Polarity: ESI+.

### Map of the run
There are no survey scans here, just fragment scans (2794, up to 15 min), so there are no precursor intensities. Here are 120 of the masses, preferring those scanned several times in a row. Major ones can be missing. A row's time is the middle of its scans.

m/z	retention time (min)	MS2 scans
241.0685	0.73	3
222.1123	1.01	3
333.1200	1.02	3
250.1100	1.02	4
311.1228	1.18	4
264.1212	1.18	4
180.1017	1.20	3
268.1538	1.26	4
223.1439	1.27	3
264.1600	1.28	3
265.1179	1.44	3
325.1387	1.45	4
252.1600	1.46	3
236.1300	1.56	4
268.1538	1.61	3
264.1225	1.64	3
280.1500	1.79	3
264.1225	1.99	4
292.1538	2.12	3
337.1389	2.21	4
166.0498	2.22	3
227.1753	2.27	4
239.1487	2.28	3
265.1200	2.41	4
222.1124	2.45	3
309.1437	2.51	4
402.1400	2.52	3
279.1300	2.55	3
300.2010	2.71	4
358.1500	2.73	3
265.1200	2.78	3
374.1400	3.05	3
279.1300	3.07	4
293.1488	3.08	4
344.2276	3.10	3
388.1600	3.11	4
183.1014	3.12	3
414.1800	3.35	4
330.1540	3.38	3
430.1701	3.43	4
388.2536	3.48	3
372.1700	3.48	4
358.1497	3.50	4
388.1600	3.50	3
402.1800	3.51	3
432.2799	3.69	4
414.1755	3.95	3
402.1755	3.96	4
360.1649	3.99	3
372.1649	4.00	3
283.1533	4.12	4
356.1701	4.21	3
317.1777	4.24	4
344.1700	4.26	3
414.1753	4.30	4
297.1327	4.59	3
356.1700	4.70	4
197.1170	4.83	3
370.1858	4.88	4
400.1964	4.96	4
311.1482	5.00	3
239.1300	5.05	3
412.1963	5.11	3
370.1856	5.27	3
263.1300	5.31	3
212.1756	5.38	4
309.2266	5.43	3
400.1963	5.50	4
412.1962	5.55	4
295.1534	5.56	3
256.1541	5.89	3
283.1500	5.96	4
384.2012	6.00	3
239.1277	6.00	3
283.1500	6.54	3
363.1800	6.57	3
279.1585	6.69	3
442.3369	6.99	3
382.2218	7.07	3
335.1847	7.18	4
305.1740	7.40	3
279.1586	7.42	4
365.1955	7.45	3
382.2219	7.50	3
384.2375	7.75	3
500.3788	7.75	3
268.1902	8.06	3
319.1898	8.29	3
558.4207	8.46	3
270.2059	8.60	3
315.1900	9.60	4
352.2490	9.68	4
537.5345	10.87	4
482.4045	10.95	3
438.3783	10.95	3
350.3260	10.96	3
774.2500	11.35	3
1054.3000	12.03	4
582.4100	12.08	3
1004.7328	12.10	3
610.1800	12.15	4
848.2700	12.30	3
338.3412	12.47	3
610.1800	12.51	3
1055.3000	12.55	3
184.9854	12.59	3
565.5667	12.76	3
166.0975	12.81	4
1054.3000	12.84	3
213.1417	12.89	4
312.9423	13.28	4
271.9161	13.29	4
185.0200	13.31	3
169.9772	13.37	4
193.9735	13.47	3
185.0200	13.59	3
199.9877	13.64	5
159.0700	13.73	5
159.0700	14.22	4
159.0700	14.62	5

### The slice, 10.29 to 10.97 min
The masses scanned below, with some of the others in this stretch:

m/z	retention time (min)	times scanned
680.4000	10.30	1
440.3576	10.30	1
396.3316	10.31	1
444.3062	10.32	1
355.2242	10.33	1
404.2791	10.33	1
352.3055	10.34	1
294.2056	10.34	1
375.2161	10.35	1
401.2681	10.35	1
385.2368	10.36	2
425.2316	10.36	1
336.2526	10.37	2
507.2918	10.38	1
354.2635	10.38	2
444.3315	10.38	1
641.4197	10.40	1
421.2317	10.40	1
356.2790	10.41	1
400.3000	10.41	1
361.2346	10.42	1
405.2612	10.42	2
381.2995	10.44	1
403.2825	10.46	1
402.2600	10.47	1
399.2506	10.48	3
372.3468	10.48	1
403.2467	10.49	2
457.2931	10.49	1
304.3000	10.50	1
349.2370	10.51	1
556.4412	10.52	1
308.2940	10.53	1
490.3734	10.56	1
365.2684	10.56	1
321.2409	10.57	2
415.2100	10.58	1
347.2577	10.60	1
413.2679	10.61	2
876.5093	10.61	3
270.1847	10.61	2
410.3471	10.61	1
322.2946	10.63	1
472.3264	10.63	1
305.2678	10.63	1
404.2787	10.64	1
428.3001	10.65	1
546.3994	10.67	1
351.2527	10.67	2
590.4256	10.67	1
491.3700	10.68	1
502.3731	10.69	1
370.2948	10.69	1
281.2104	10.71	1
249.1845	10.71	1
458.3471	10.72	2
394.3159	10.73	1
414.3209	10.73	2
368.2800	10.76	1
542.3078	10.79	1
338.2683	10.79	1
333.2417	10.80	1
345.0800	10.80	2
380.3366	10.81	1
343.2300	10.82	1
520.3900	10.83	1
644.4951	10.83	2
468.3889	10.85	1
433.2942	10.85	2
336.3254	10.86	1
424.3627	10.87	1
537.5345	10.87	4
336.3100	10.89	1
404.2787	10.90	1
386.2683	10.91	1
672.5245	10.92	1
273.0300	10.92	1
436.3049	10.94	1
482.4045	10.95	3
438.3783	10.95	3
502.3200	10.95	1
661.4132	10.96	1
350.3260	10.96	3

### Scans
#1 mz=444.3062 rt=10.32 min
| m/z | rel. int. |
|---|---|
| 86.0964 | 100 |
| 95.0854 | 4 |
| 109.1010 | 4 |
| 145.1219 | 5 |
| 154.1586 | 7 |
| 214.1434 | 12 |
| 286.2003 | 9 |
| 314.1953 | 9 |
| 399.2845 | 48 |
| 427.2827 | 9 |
Ion C22H42N3O6+, likely [M+NH4]+ of C22H38N2O6; structure open. (p = 0.99). Likely class: Peptidomimetics.
Fragment ions:
86.0964 C5H12N+
95.0854 C7H11+
109.1010 C8H13+
145.1219 C8H17O2+
154.1586 C10H20N+
214.1434 C11H20NO3+
286.2003 C15H28NO4+
314.1953 C16H28NO5+
399.2845 C21H39N2O5+ loss of CH3NO

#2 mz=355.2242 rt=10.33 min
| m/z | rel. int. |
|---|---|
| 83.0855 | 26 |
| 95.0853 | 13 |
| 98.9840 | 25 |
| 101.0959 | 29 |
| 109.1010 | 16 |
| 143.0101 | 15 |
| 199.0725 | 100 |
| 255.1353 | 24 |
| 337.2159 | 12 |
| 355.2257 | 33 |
Ion C16H36O6P+, likely [M+H]+ of C16H35O6P; structure open. (p = 0.95). Likely class: Organic phosphoric acids and derivatives.
Fragment ions:
83.0855 C6H11+
95.0853 C7H11+
98.9840 H4O4P+
101.0959 C6H13O+
109.1010 C8H13+
143.0101 C2H8O5P+
199.0725 C6H16O5P+
255.1353 C10H24O5P+
355.2257 C16H36O6P+ precursor
Candidates for C16H35O6P [M+H]+, with the chance of each:
CCCCOCCOP(=O)(OCCCC)OCCOCCCC (in silico) 0.22
none of these 0.78

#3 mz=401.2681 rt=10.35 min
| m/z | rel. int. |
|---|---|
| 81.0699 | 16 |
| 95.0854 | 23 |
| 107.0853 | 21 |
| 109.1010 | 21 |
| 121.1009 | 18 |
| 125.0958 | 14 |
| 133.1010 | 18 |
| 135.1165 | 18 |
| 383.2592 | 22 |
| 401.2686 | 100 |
Composition C25H37O4+; not identified further. (p = 0.99).
Fragment ions:
81.0699 C6H9+
95.0854 C7H11+
107.0853 C8H11+
109.1010 C8H13+
125.0958 C8H13O+
135.1165 C10H15+
401.2686 C25H37O4+ precursor

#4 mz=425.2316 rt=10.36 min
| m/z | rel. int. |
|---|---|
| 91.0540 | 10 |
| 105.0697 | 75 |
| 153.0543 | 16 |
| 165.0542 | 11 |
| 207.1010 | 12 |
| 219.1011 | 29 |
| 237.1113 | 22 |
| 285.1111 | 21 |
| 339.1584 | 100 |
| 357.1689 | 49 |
Composition C26H33O5+; not identified further. (p = 0.99).
Fragment ions:
91.0540 C7H7+
105.0697 C8H9+
153.0543 C8H9O3+
165.0542 C9H9O3+
207.1010 C12H15O3+
219.1011 C13H15O3+
237.1113 C13H17O4+
285.1111 C17H17O4+
339.1584 C21H23O4+ loss of C5H10O
357.1689 C21H25O5+ loss of C5H8

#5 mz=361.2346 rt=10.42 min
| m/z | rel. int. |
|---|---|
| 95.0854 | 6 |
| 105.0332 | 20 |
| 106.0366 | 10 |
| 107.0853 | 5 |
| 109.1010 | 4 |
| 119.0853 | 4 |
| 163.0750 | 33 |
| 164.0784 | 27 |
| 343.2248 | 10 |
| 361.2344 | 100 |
Ion C20H34NaO4+, likely [M+Na]+ of C20H34O4; structure open. (p = 0.91).
Fragment ions:
95.0854 C7H11+
105.0332 C7H5O+
107.0853 C8H11+
109.1010 C8H13+
119.0853 C9H11+
163.0750 C10H11O2+
361.2344 C20H34NaO4+ precursor

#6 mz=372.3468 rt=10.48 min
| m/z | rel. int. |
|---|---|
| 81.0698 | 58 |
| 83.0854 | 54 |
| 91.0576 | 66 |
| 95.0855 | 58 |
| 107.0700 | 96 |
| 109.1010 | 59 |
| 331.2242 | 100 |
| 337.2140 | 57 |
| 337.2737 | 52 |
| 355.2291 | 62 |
Ion C22H46NO3+, likely [M+NH4]+ of C22H42O3; structure open. (p = 0.80).
Fragment ions:
81.0698 C6H9+
83.0854 C6H11+
95.0855 C7H11+
107.0700 C4H11O3+
109.1010 C8H13+

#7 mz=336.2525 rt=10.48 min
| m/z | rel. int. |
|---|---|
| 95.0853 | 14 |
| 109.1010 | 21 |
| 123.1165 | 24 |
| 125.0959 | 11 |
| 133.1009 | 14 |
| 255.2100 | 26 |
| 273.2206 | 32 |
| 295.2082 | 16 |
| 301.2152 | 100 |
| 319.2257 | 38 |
Ion C20H34NO3+, likely [M+NH4]+ of C20H30O3; structure open. (p = 0.95). Likely class: Prenol lipids.
Fragment ions:
95.0853 C7H11+
109.1010 C8H13+
123.1165 C9H15+
125.0959 C8H13O+
255.2100 C19H27+
273.2206 C19H29O+ loss of CH5NO2
301.2152 C20H29O2+ loss of H2O + NH3
319.2257 C20H31O3+ loss of NH3
Candidates for C20H30O3 [M+NH4]+, with the chance of each:
Isosteviol, CC12CCC3C(CCC4C(C)(C(=O)O)CCCC34C)(CC1=O)C2 0.45
CC(C)C1=CC2(O)CCC3C(C)(C)CCCC34C(=O)OC24CC1 0.05
none of these 0.50

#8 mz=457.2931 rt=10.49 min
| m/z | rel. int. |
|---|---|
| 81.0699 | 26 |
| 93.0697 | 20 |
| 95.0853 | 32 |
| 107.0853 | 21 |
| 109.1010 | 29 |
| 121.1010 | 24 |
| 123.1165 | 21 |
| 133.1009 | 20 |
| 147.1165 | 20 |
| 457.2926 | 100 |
Best ion formula, uncertain: C20H45N2O7S+. This ion alone may not settle the call. (p = 0.73).
Fragment ions:
81.0699 C6H9+
93.0697 C7H9+
95.0853 C7H11+
107.0853 C8H11+
109.1010 C8H13+
123.1165 C9H15+
147.1165 C11H15+
457.2926 C20H45N2O7S+ precursor

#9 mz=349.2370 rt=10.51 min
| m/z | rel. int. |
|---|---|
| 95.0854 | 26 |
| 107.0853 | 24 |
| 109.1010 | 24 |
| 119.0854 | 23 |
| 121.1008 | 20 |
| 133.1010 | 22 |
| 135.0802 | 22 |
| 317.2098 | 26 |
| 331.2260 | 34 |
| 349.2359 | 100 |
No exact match. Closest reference: FA 18:2;O3 ([M+H-2H2O]+ 293.2111), shifted by +56.0262 (+C3H4O). That gives C21H33O4+. The link is tentative.
Fragment ions:
95.0854 C7H11+
107.0853 C8H11+
109.1010 C8H13+
119.0854 C9H11+
331.2260 C21H31O3+ loss of H2O
349.2359 C21H33O4+ precursor

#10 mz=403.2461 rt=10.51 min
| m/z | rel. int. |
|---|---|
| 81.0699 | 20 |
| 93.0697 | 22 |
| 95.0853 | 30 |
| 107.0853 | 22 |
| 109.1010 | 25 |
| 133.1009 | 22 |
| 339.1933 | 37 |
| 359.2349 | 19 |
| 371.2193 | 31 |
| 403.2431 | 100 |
Best ion formula, uncertain: C22H36NaO5+. (p = 0.52).
Fragment ions:
81.0699 C6H9+
93.0697 C7H9+
95.0853 C7H11+
107.0853 C8H11+
109.1010 C8H13+
371.2193 C21H32NaO4+ loss of CH4O
403.2431 C22H36NaO5+ precursor

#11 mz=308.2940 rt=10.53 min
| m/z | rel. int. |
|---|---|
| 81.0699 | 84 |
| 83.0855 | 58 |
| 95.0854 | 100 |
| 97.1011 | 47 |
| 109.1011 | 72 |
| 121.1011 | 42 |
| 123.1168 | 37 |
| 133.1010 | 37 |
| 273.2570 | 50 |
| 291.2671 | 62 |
Ion C20H38NO+, likely [M+H]+ of C20H37NO; structure open. (p = 0.89).
Fragment ions:
81.0699 C6H9+
83.0855 C6H11+
95.0854 C7H11+
97.1011 C7H13+
109.1011 C8H13+
123.1168 C9H15+
273.2570 C20H33+ loss of H2O + NH3
291.2671 C20H35O+ loss of NH3

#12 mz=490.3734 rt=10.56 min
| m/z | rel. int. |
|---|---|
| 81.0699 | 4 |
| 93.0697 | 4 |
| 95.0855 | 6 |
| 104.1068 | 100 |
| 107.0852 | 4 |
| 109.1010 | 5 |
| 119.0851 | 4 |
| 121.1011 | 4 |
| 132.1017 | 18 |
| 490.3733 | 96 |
[M+H]+ of C26H51NO7; probably LDGCC 16:0, CCCCCCCCCCCCCCCC(=O)OCC(O)COC(OCC[N+](C)(C)C)C(=O)[O-] or a near isomer. (p = 0.77).
Fragment ions:
81.0699 C6H9+
95.0855 C7H11+
104.1068 C5H14NO+
107.0852 C8H11+
109.1010 C8H13+
132.1017 C6H14NO2+
490.3733 C26H52NO7+ precursor

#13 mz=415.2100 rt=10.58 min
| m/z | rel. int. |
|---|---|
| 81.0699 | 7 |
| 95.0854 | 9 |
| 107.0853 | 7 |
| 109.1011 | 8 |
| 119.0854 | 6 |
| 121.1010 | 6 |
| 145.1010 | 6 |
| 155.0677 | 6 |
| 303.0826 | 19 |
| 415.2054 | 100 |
Small ions: 119.0854 C9H11+, 109.1011 C8H13+, 107.0853 C8H11+, 95.0854 C7H11+, 81.0699 C6H9+.

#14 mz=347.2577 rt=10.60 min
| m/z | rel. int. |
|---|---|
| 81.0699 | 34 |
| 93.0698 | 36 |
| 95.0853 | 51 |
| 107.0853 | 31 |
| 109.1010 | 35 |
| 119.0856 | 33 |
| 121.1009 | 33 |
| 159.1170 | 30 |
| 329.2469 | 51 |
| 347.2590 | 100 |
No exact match. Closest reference: a known compound, CC1=C(CCC(C)CC(=O)O)C2(C)CCCC(C)(C)C2C(=O)C1 ([M+H]+ 321.2424), shifted by +26.0157 (+C2H2). Formula C22H34O3, [M+H]+. The link is tentative.
Fragment ions:
81.0699 C6H9+
93.0698 C7H9+
95.0853 C7H11+
107.0853 C8H11+
109.1010 C8H13+
119.0856 C9H11+
329.2469 C22H33O2+ loss of H2O
347.2590 C22H35O3+ precursor

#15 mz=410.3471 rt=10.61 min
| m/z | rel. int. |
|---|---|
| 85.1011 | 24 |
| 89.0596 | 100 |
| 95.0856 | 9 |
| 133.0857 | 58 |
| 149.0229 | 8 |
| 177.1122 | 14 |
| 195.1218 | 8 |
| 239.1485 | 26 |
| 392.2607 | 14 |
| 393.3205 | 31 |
Tentatively 2-[2-[2-[2-(2-undecoxyethoxy)ethoxy]ethoxy]ethoxy]ethanol, CCCCCCCCCCCOCCOCCOCCOCCOCCO or a related isomer (C21H44O6, [M+NH4]+). (p = 0.62). Likely class: Organooxygen compounds.
Fragment ions:
85.1011 C6H13+
95.0856 C7H11+
195.1218 C8H19O5+
239.1485 C10H23O6+
393.3205 C21H45O6+ loss of NH3

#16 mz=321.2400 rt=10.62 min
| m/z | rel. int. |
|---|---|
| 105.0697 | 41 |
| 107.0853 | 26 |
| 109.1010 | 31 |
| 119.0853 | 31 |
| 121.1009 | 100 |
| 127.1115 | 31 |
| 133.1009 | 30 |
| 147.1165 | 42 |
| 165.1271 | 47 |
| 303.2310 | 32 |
Best ion formula, uncertain: C18H34NaO3+. This spectrum alone may not be enough to confirm it. (p = 0.58).
Fragment ions:
105.0697 C8H9+
107.0853 C8H11+
109.1010 C8H13+
119.0853 C9H11+
127.1115 C8H15O+
147.1165 C11H15+
165.1271 C11H17O+

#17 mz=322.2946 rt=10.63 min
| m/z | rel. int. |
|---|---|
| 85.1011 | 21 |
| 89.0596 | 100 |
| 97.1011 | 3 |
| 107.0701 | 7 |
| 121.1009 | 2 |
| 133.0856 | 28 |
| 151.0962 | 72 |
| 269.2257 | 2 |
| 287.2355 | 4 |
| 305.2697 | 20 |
Tentatively 2-[2-(2-undecoxyethoxy)ethoxy]ethanol, CCCCCCCCCCCOCCOCCOCCO or a related isomer (C17H36O4, [M+NH4]+). (p = 0.69). Likely class: Organooxygen compounds.
Fragment ions:
85.1011 C6H13+
107.0701 C4H11O3+
151.0962 C6H15O4+

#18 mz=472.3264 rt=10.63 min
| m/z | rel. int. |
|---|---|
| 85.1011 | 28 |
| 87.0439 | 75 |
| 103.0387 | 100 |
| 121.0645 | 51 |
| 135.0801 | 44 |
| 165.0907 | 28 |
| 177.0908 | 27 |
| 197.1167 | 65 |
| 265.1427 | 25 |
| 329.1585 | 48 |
Tentatively CCCCCCCCCc1ccc(OCCOCCOCCOCCOCC(=O)O)cc1 or a related isomer (C25H42O7, [M+NH4]+). (p = 0.52).
Fragment ions:
85.1011 C6H13+
87.0439 C4H7O2+
103.0387 C4H7O3+
121.0645 C8H9O+
165.0907 C10H13O2+
177.0908 C11H13O2+
197.1167 C11H17O3+
329.1585 C16H25O7+
Candidates for C25H42O7 [M+NH4]+, with the chance of each:
CCCCCCCCCc1ccc(OCCOCCOCCOCCOCC(=O)O)cc1 0.21
CCC(C)CCC(CC)c1ccc(OCCOCCOCCOCCOCC(=O)O)cc1 0.09
CCCCCCC(C)(C)c1ccc(OCCOCCOCCOCCOCC(=O)O)cc1 (in silico) 0.05
none of these 0.65

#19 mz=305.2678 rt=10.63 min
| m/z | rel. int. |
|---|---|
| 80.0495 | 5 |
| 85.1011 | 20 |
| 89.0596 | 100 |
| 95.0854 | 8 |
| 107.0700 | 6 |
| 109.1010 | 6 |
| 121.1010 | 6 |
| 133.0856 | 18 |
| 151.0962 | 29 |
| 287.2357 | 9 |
Comes out with scan 17, and the two masses fit one molecule, C17H36O4, as [M+NH4]+ there and [M+H]+ here. Tentatively 2-[2-(2-undecoxyethoxy)ethoxy]ethanol, CCCCCCCCCCCOCCOCCOCCO or a related isomer (C17H36O4, [M+H]+). (p = 0.68). Likely class: Organooxygen compounds.
Fragment ions:
85.1011 C6H13+
95.0854 C7H11+
107.0700 C4H11O3+
109.1010 C8H13+
151.0962 C6H15O4+

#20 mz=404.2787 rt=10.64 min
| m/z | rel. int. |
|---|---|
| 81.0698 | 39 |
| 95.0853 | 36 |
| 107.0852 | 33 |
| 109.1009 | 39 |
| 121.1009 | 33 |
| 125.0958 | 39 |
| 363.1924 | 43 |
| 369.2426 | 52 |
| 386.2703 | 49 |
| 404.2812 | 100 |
Small ions: 125.0958 C8H13O+, 109.1009 C8H13+, 107.0852 C8H11+, 95.0853 C7H11+, 81.0698 C6H9+.

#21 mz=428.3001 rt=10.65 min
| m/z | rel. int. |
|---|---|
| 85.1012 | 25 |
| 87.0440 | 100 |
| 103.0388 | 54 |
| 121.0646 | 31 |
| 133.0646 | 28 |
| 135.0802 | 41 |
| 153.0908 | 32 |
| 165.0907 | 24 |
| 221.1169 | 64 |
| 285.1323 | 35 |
Tentatively 2-[2-[2-[2-(4-nonylphenoxy)ethoxy]ethoxy]ethoxy]acetic acid, CCCCCCCCCc1ccc(OCCOCCOCCOCC(=O)O)cc1 or a related isomer (C23H38O6, [M+NH4]+). (p = 0.51).
Fragment ions:
85.1012 C6H13+
87.0440 C4H7O2+
103.0388 C4H7O3+
121.0646 C8H9O+
133.0646 C9H9O+
153.0908 C9H13O2+
165.0907 C10H13O2+
221.1169 C13H17O3+
285.1323 C14H21O6+
Candidates for C23H38O6 [M+NH4]+, with the chance of each:
2-[2-[2-[2-(4-nonylphenoxy)ethoxy]ethoxy]ethoxy]acetic acid, CCCCCCCCCc1ccc(OCCOCCOCCOCC(=O)O)cc1 0.13
CCC(C)CCC(CC)c1ccc(OCCOCCOCCOCC(=O)O)cc1 0.04
none of these 0.83

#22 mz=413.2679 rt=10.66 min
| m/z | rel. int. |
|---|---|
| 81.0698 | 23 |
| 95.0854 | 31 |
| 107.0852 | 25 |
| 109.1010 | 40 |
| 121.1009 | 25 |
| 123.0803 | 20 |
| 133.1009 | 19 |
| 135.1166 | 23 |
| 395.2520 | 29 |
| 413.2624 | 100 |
Small ions: 135.1166 C10H15+, 109.1010 C8H13+, 107.0852 C8H11+, 95.0854 C7H11+, 81.0698 C6H9+.

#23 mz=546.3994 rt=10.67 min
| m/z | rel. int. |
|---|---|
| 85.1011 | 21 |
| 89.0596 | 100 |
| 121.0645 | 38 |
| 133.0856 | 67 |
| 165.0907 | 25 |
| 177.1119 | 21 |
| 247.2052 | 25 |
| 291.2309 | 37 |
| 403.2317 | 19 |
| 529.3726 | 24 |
Tentatively CCCCCCCCCc1ccc(OCCOCCOCCOCCOCCOCCOCCO)cc1 or a related isomer (C29H52O8, [M+NH4]+). (p = 0.52). Likely class: Benzene and substituted derivatives.
Fragment ions:
85.1011 C6H13+
121.0645 C8H9O+
165.0907 C10H13O2+
247.2052 C17H27O+
291.2309 C19H31O2+
403.2317 C20H35O8+
529.3726 C29H53O8+ loss of NH3
Candidates for C29H52O8 [M+NH4]+, with the chance of each:
CCCCCCCCCc1ccc(OCCOCCOCCOCCOCCOCCOCCO)cc1 0.22
CCCCCCC(C)(C)c1ccc(OCCOCCOCCOCCOCCOCCOCCO)cc1 0.18
none of these 0.60

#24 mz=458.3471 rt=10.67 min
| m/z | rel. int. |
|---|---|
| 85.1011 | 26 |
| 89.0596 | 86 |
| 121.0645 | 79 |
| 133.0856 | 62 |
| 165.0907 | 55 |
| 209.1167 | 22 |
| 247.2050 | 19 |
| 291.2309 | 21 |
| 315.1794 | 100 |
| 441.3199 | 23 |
Ion C25H48NO6+, likely [M+NH4]+ of C25H44O6; structure open. (p = 1.00). Likely class: Benzene and substituted derivatives.
Fragment ions:
85.1011 C6H13+
121.0645 C8H9O+
165.0907 C10H13O2+
209.1167 C12H17O3+
247.2050 C17H27O+
315.1794 C16H27O6+
441.3199 C25H45O6+ loss of NH3
Candidates for C25H44O6 [M+NH4]+, with the chance of each:
CCCCCCC(C)(C)c1ccc(OCCOCCOCCOCCOCCO)cc1 0.28
CCCCCCCCCc1ccc(OCCOCCOCCOCCOCCO)cc1 0.14
none of these 0.58

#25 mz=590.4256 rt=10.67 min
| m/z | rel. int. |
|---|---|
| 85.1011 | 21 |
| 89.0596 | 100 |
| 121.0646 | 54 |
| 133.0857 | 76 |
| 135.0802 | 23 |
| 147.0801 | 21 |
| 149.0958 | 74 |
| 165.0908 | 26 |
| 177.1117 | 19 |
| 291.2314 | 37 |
Tentatively CCCCCCCCCc1ccc(OCCOCCOCCOCCOCCOCCOCCOCCO)cc1 or a related isomer (C31H56O9, [M+NH4]+). (p = 0.52). Likely class: Phenol ethers.
Fragment ions:
85.1011 C6H13+
121.0646 C8H9O+
147.0801 C10H11O+
149.0958 C10H13O+
165.0908 C10H13O2+
291.2314 C19H31O2+
Candidates for C31H56O9 [M+NH4]+, with the chance of each:
CCCCCCCCCc1ccc(OCCOCCOCCOCCOCCOCCOCCOCCO)cc1 0.30
CCCCCCC(C)(C)c1ccc(OCCOCCOCCOCCOCCOCCOCCOCCO)cc1 0.20
none of these 0.50

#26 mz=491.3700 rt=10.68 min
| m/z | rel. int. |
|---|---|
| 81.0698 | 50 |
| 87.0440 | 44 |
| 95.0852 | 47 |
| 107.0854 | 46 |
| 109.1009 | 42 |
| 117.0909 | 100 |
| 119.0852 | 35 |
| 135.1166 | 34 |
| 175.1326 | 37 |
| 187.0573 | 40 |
Small ions: 135.1166 C10H15+, 119.0852 C9H11+, 117.0909 C6H13O2+, 109.1009 C8H13+, 107.0854 C8H11+, 95.0852 C7H11+, 87.0440 C4H7O2+, 81.0698 C6H9+. Formula candidates: C28H52NaO5+ 0.11.

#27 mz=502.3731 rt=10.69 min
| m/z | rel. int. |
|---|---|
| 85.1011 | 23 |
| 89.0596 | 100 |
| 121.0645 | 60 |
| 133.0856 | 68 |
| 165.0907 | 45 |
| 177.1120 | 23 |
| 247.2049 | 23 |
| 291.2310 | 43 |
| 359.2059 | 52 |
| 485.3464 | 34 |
Ion C27H52NO7+, likely [M+NH4]+ of C27H48O7; structure open. (p = 0.98). Likely class: Benzene and substituted derivatives.
Fragment ions:
85.1011 C6H13+
121.0645 C8H9O+
165.0907 C10H13O2+
247.2049 C17H27O+
359.2059 C18H31O7+
485.3464 C27H49O7+ loss of NH3
Candidates for C27H48O7 [M+NH4]+, with the chance of each:
CCCCCCC(C)(C)c1ccc(OCCOCCOCCOCCOCCOCCO)cc1 0.21
CCCCCCCCCc1ccc(OCCOCCOCCOCCOCCOCCO)cc1 0.14
none of these 0.65

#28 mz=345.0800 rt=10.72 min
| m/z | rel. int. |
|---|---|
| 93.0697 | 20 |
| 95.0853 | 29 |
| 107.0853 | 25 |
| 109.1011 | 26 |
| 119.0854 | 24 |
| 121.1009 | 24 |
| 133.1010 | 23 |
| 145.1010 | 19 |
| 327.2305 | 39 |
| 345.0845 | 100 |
Small ions: 119.0854 C9H11+, 109.1011 C8H13+, 107.0853 C8H11+, 95.0853 C7H11+, 93.0697 C7H9+.

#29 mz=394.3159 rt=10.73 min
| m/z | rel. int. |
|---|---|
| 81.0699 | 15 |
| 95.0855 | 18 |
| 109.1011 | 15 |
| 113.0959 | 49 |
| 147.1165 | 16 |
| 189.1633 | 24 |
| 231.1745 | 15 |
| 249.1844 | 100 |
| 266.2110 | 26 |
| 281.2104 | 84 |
Ion C20H44NO6+, likely [M+NH4]+ of C20H40O6; structure open. (p = 0.89). Likely class: Fatty Acyls. A better scan would help confirm this.
Fragment ions:
81.0699 C6H9+
95.0855 C7H11+
109.1011 C8H13+
113.0959 C7H13O+
147.1165 C11H15+
189.1633 C14H21+
281.2104 C17H29O3+
Candidates for C20H40O6 [M+NH4]+, with the chance of each:
2-[2-[2-(2-hydroxyethoxy)ethoxy]ethoxy]ethyl dodecanoate, CCCCCCCCCCCC(=O)OCCOCCOCCOCCO 0.22
none of these 0.78

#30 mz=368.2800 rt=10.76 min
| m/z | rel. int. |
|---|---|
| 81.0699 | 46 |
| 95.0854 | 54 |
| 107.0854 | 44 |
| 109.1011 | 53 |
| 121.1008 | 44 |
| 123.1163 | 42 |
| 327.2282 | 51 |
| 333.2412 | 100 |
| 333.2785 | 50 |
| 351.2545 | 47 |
Best ion formula, uncertain: C21H38NO4+. (p = 0.80).
Fragment ions:
81.0699 C6H9+
95.0854 C7H11+
107.0854 C8H11+
109.1011 C8H13+
123.1163 C9H15+
333.2412 C21H33O3+ loss of H2O + NH3

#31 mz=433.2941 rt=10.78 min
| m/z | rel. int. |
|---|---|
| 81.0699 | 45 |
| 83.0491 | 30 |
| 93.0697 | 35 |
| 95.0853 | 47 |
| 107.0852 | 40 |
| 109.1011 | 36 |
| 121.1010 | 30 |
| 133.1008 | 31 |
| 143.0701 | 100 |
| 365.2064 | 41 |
Formula candidates: C26H41O5+ 0.88. Assuming C26H41O5+: fragments: 143.0701 C7H11O3+, 109.1011 C8H13+, 107.0852 C8H11+, 95.0853 C7H11+, 93.0697 C7H9+, 83.0491 C5H7O+, 81.0699 C6H9+. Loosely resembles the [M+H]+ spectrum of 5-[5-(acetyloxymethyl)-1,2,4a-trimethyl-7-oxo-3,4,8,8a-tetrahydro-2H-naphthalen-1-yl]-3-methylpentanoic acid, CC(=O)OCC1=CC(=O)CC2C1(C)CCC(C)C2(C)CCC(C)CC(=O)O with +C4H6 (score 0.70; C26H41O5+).

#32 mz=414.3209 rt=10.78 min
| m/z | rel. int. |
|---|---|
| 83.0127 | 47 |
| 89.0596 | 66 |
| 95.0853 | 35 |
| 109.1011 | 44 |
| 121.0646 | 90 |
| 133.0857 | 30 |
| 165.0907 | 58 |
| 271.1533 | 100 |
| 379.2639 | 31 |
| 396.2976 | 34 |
Best ion formula, uncertain: C23H44NO5+. (p = 0.87).
Fragment ions:
83.0127 C4H3O2+
95.0853 C7H11+
109.1011 C8H13+
121.0646 C8H9O+
165.0907 C10H13O2+
271.1533 C14H23O5+
Candidates for C23H40O5 [M+NH4]+, with the chance of each:
Pimilprost, CCCCC(C)CC(O)C=CC1C(O)CC2CC(CCOCC(=O)OC)CC21 0.24
none of these 0.76

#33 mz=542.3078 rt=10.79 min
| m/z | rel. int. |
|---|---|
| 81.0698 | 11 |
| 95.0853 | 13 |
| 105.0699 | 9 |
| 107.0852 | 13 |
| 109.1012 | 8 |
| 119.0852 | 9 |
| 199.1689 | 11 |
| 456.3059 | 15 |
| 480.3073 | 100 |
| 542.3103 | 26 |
Best ion formula, uncertain: C29H45NNaO7+. This ion alone may not settle the call. (p = 0.63).
Fragment ions:
81.0698 C6H9+
95.0853 C7H11+
105.0699 C8H9+
107.0852 C8H11+
109.1012 C8H13+
119.0852 C9H11+
199.1689 C12H23O2+
480.3073 C28H43NNaO4+ loss of CH2O3
542.3103 C29H45NNaO7+ precursor

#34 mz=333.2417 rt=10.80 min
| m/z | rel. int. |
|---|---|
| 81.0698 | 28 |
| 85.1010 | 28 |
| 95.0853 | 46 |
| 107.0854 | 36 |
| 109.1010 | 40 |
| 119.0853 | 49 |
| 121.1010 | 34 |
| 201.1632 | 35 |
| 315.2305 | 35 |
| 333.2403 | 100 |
Composition C21H33O3+; not identified further. (p = 1.00).
Fragment ions:
81.0698 C6H9+
85.1010 C6H13+
95.0853 C7H11+
107.0854 C8H11+
109.1010 C8H13+
119.0853 C9H11+
201.1632 C15H21+
315.2305 C21H31O2+ loss of H2O
333.2403 C21H33O3+ precursor

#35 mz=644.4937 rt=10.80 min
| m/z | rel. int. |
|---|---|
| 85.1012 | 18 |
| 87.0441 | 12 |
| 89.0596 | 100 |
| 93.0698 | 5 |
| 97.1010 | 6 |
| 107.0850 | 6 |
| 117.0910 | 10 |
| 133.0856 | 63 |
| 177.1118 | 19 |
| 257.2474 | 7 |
Tentatively CCCCCCCCCCCCOCCOCCOCCOCCOCCOCCOCCOCCOCCOCCO or a related isomer (C32H66O11, [M+NH4]+). (p = 0.64). Likely class: Organooxygen compounds.
Fragment ions:
85.1012 C6H13+
87.0441 C4H7O2+
89.0596 C4H9O2+
93.0698 C7H9+
97.1010 C7H13+
107.0850 C8H11+
117.0910 C6H13O2+
177.1118 C8H17O4+
257.2474 C16H33O2+

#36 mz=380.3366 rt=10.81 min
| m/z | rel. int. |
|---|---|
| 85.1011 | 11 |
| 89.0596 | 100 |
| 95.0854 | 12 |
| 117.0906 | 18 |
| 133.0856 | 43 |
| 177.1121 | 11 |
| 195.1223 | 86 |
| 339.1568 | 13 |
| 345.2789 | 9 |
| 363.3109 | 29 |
[M+NH4]+ of C20H42O5; probably 3,6,9,12-Tetraoxatetracosan-1-ol, CCCCCCCCCCCCOCCOCCOCCOCCO or a near isomer. (p = 0.78). Likely class: Organooxygen compounds.
Fragment ions:
85.1011 C6H13+
95.0854 C7H11+
117.0906 C6H13O2+
195.1223 C8H19O5+
363.3109 C20H43O5+ loss of NH3

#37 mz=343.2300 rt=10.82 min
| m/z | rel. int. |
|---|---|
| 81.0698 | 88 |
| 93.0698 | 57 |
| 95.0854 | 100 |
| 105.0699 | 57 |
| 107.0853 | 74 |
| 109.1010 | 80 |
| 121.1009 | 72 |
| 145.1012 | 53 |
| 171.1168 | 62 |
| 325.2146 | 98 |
Small ions: 109.1010 C8H13+, 107.0853 C8H11+, 105.0699 C8H9+, 95.0854 C7H11+, 93.0698 C7H9+, 81.0698 C6H9+.

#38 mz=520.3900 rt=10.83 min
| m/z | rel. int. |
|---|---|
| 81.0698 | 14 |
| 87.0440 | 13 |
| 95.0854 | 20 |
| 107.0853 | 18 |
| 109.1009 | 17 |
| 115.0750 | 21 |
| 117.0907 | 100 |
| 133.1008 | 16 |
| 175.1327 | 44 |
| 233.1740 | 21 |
Small ions: 117.0907 C6H13O2+, 115.0750 C6H11O2+, 109.1009 C8H13+, 107.0853 C8H11+, 95.0854 C7H11+, 87.0440 C4H7O2+, 81.0698 C6H9+.

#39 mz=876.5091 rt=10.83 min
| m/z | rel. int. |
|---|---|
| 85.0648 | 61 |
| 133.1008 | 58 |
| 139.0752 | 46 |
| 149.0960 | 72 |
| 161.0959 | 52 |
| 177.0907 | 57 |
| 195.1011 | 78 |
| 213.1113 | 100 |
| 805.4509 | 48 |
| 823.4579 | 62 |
Tentatively CC1=CC(C)CC2(C)CCC(O2)C23CCC(C)(CC(O2)C2OC(C)(CC2=O)C2OC4(CCCC(O4)C(C)C(=O)OC4CC(C5(O)OCCC(C)C5O)OC4C=C1)CCC2O)O3 or a related isomer (C47H70O14, [M+NH4]+). (p = 0.51).
Fragment ions:
85.0648 C5H9O+
139.0752 C8H11O2+
149.0960 C10H13O+
161.0959 C11H13O+
177.0907 C11H13O2+
195.1011 C11H15O3+
213.1113 C11H17O4+
805.4509 C47H65O11+

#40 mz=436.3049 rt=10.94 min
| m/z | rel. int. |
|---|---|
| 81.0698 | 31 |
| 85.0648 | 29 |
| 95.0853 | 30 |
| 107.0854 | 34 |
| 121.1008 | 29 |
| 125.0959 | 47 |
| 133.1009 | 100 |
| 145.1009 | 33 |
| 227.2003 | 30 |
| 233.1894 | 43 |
Composition C25H42NO5+; not identified further. (p = 0.98).
Fragment ions:
81.0698 C6H9+
85.0648 C5H9O+
95.0853 C7H11+
107.0854 C8H11+
125.0959 C8H13O+
227.2003 C14H27O2+
233.1894 C16H25O+

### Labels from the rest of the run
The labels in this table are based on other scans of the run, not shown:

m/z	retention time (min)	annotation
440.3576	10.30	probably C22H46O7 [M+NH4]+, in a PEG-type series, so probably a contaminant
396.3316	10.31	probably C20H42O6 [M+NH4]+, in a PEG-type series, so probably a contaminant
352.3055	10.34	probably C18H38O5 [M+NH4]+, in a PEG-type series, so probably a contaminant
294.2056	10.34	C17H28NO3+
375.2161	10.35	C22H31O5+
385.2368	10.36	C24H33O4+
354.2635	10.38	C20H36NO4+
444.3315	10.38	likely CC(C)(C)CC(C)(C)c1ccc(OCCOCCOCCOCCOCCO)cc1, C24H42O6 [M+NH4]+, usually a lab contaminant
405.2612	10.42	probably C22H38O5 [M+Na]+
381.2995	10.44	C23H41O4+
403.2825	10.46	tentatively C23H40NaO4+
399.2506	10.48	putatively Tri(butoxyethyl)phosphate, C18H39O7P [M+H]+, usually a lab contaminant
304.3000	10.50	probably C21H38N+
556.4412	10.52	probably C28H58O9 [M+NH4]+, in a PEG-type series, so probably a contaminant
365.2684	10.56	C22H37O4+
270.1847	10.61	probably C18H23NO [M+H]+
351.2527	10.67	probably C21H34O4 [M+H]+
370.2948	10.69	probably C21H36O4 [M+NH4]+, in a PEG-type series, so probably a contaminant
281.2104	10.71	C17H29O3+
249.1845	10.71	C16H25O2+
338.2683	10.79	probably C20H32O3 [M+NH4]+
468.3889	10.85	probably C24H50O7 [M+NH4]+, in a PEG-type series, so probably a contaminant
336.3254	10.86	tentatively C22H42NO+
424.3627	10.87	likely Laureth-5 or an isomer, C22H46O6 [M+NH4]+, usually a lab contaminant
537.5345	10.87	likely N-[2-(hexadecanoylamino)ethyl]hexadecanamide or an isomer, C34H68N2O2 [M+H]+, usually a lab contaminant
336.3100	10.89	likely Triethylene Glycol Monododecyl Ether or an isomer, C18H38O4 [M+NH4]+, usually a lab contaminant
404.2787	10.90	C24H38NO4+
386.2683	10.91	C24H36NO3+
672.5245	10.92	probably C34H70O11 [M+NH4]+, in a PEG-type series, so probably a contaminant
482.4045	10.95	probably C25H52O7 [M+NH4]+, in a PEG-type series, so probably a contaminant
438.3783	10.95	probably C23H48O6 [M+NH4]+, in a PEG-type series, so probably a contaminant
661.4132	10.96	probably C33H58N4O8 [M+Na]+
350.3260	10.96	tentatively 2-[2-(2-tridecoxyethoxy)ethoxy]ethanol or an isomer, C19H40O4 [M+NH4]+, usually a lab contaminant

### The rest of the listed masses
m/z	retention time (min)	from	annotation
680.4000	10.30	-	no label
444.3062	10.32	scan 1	probably C22H38N2O6 [M+NH4]+
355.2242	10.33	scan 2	probably C16H35O6P [M+H]+
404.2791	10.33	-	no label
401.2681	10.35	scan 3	C25H37O4+
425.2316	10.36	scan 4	C26H33O5+
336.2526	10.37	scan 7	probably C20H30O3 [M+NH4]+
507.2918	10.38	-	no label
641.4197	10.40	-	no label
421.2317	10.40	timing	probably [M+Na]+ of the molecule that gives 399.2506 (putatively Tri(butoxyethyl)phosphate), usually a lab contaminant
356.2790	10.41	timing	probably [M+NH4]+ of the molecule that gives 361.2346 (C20H34O4)
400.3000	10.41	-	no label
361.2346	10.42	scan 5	probably C20H34O4 [M+Na]+
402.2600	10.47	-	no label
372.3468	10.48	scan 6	probably C22H42O3 [M+NH4]+
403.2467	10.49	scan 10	tentatively C22H36NaO5+
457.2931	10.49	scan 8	tentatively C20H45N2O7S+
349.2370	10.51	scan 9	C21H33O4+
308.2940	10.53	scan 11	probably C20H37NO [M+H]+
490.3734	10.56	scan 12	likely LDGCC 16:0 or an isomer, C26H51NO7 [M+H]+
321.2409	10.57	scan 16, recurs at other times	tentatively C18H34NaO3+ (perhaps background, or a peak's tail)
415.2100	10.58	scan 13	no label
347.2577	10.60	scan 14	probably C22H34O3 [M+H]+
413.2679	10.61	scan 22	no label
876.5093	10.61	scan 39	tentatively CC1=CC(C)CC2(C)CCC(O2)C23CCC(C)(CC(O2)C2OC(C)(CC2=O)C2OC4(CCCC(O4)C(C)C(=O)OC4CC(C5(O)OCCC(C)C5O)OC4C=C1)CCC2O)O3 or an isomer, C47H70O14 [M+NH4]+
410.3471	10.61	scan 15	tentatively 2-[2-[2-[2-(2-undecoxyethoxy)ethoxy]ethoxy]ethoxy]ethanol or an isomer, C21H44O6 [M+NH4]+, usually a lab contaminant
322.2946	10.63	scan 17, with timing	probably [M+NH4]+ of the molecule that gives 305.2678 (tentatively 2-[2-(2-undecoxyethoxy)ethoxy]ethanol or an isomer), usually a lab contaminant
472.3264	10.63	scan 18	tentatively CCCCCCCCCc1ccc(OCCOCCOCCOCCOCC(=O)O)cc1 or an isomer, C25H42O7 [M+NH4]+, usually a lab contaminant
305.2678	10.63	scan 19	tentatively 2-[2-(2-undecoxyethoxy)ethoxy]ethanol or an isomer, C17H36O4 [M+H]+, usually a lab contaminant
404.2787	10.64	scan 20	no label
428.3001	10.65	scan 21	tentatively 2-[2-[2-[2-(4-nonylphenoxy)ethoxy]ethoxy]ethoxy]acetic acid or an isomer, C23H38O6 [M+NH4]+, usually a lab contaminant
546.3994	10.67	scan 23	tentatively CCCCCCCCCc1ccc(OCCOCCOCCOCCOCCOCCOCCO)cc1 or an isomer, C29H52O8 [M+NH4]+, usually a lab contaminant
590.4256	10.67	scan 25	tentatively CCCCCCCCCc1ccc(OCCOCCOCCOCCOCCOCCOCCOCCO)cc1 or an isomer, C31H56O9 [M+NH4]+, usually a lab contaminant
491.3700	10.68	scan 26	no label
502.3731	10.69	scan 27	probably C27H48O7 [M+NH4]+, in a PEG-type series, so probably a contaminant
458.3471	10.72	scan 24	probably C25H44O6 [M+NH4]+, in a PEG-type series, so probably a contaminant
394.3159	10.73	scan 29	probably C20H40O6 [M+NH4]+
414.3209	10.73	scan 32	tentatively C23H44NO5+, in a PEG-type series, so probably a contaminant
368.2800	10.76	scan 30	tentatively C21H38NO4+
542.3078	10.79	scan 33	tentatively C29H45NNaO7+
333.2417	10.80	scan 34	C21H33O3+
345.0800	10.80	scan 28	no label
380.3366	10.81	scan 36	likely 3,6,9,12-Tetraoxatetracosan-1-ol or an isomer, C20H42O5 [M+NH4]+, usually a lab contaminant
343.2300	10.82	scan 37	no label
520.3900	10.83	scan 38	no label
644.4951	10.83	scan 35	tentatively CCCCCCCCCCCCOCCOCCOCCOCCOCCOCCOCCOCCOCCOCCO or an isomer, C32H66O11 [M+NH4]+, usually a lab contaminant
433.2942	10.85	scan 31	no label
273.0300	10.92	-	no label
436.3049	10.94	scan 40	C25H42NO5+
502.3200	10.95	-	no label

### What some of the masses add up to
- At 10.42 min, 2 masses probably come from one molecule, C20H34O4: 361.2346 [M+Na]+ and 356.2790 [M+NH4]+.
- At 10.48 min, 2 masses probably come from one molecule, putatively Tri(butoxyethyl)phosphate (C18H39O7P), usually a lab contaminant: 399.2506 [M+H]+ and 421.2317 [M+Na]+.
- At 10.63 min, 2 masses probably come from one molecule, tentatively 2-[2-(2-undecoxyethoxy)ethoxy]ethanol or an isomer (C17H36O4), usually a lab contaminant: 305.2678 [M+H]+ and 322.2946 [M+NH4]+.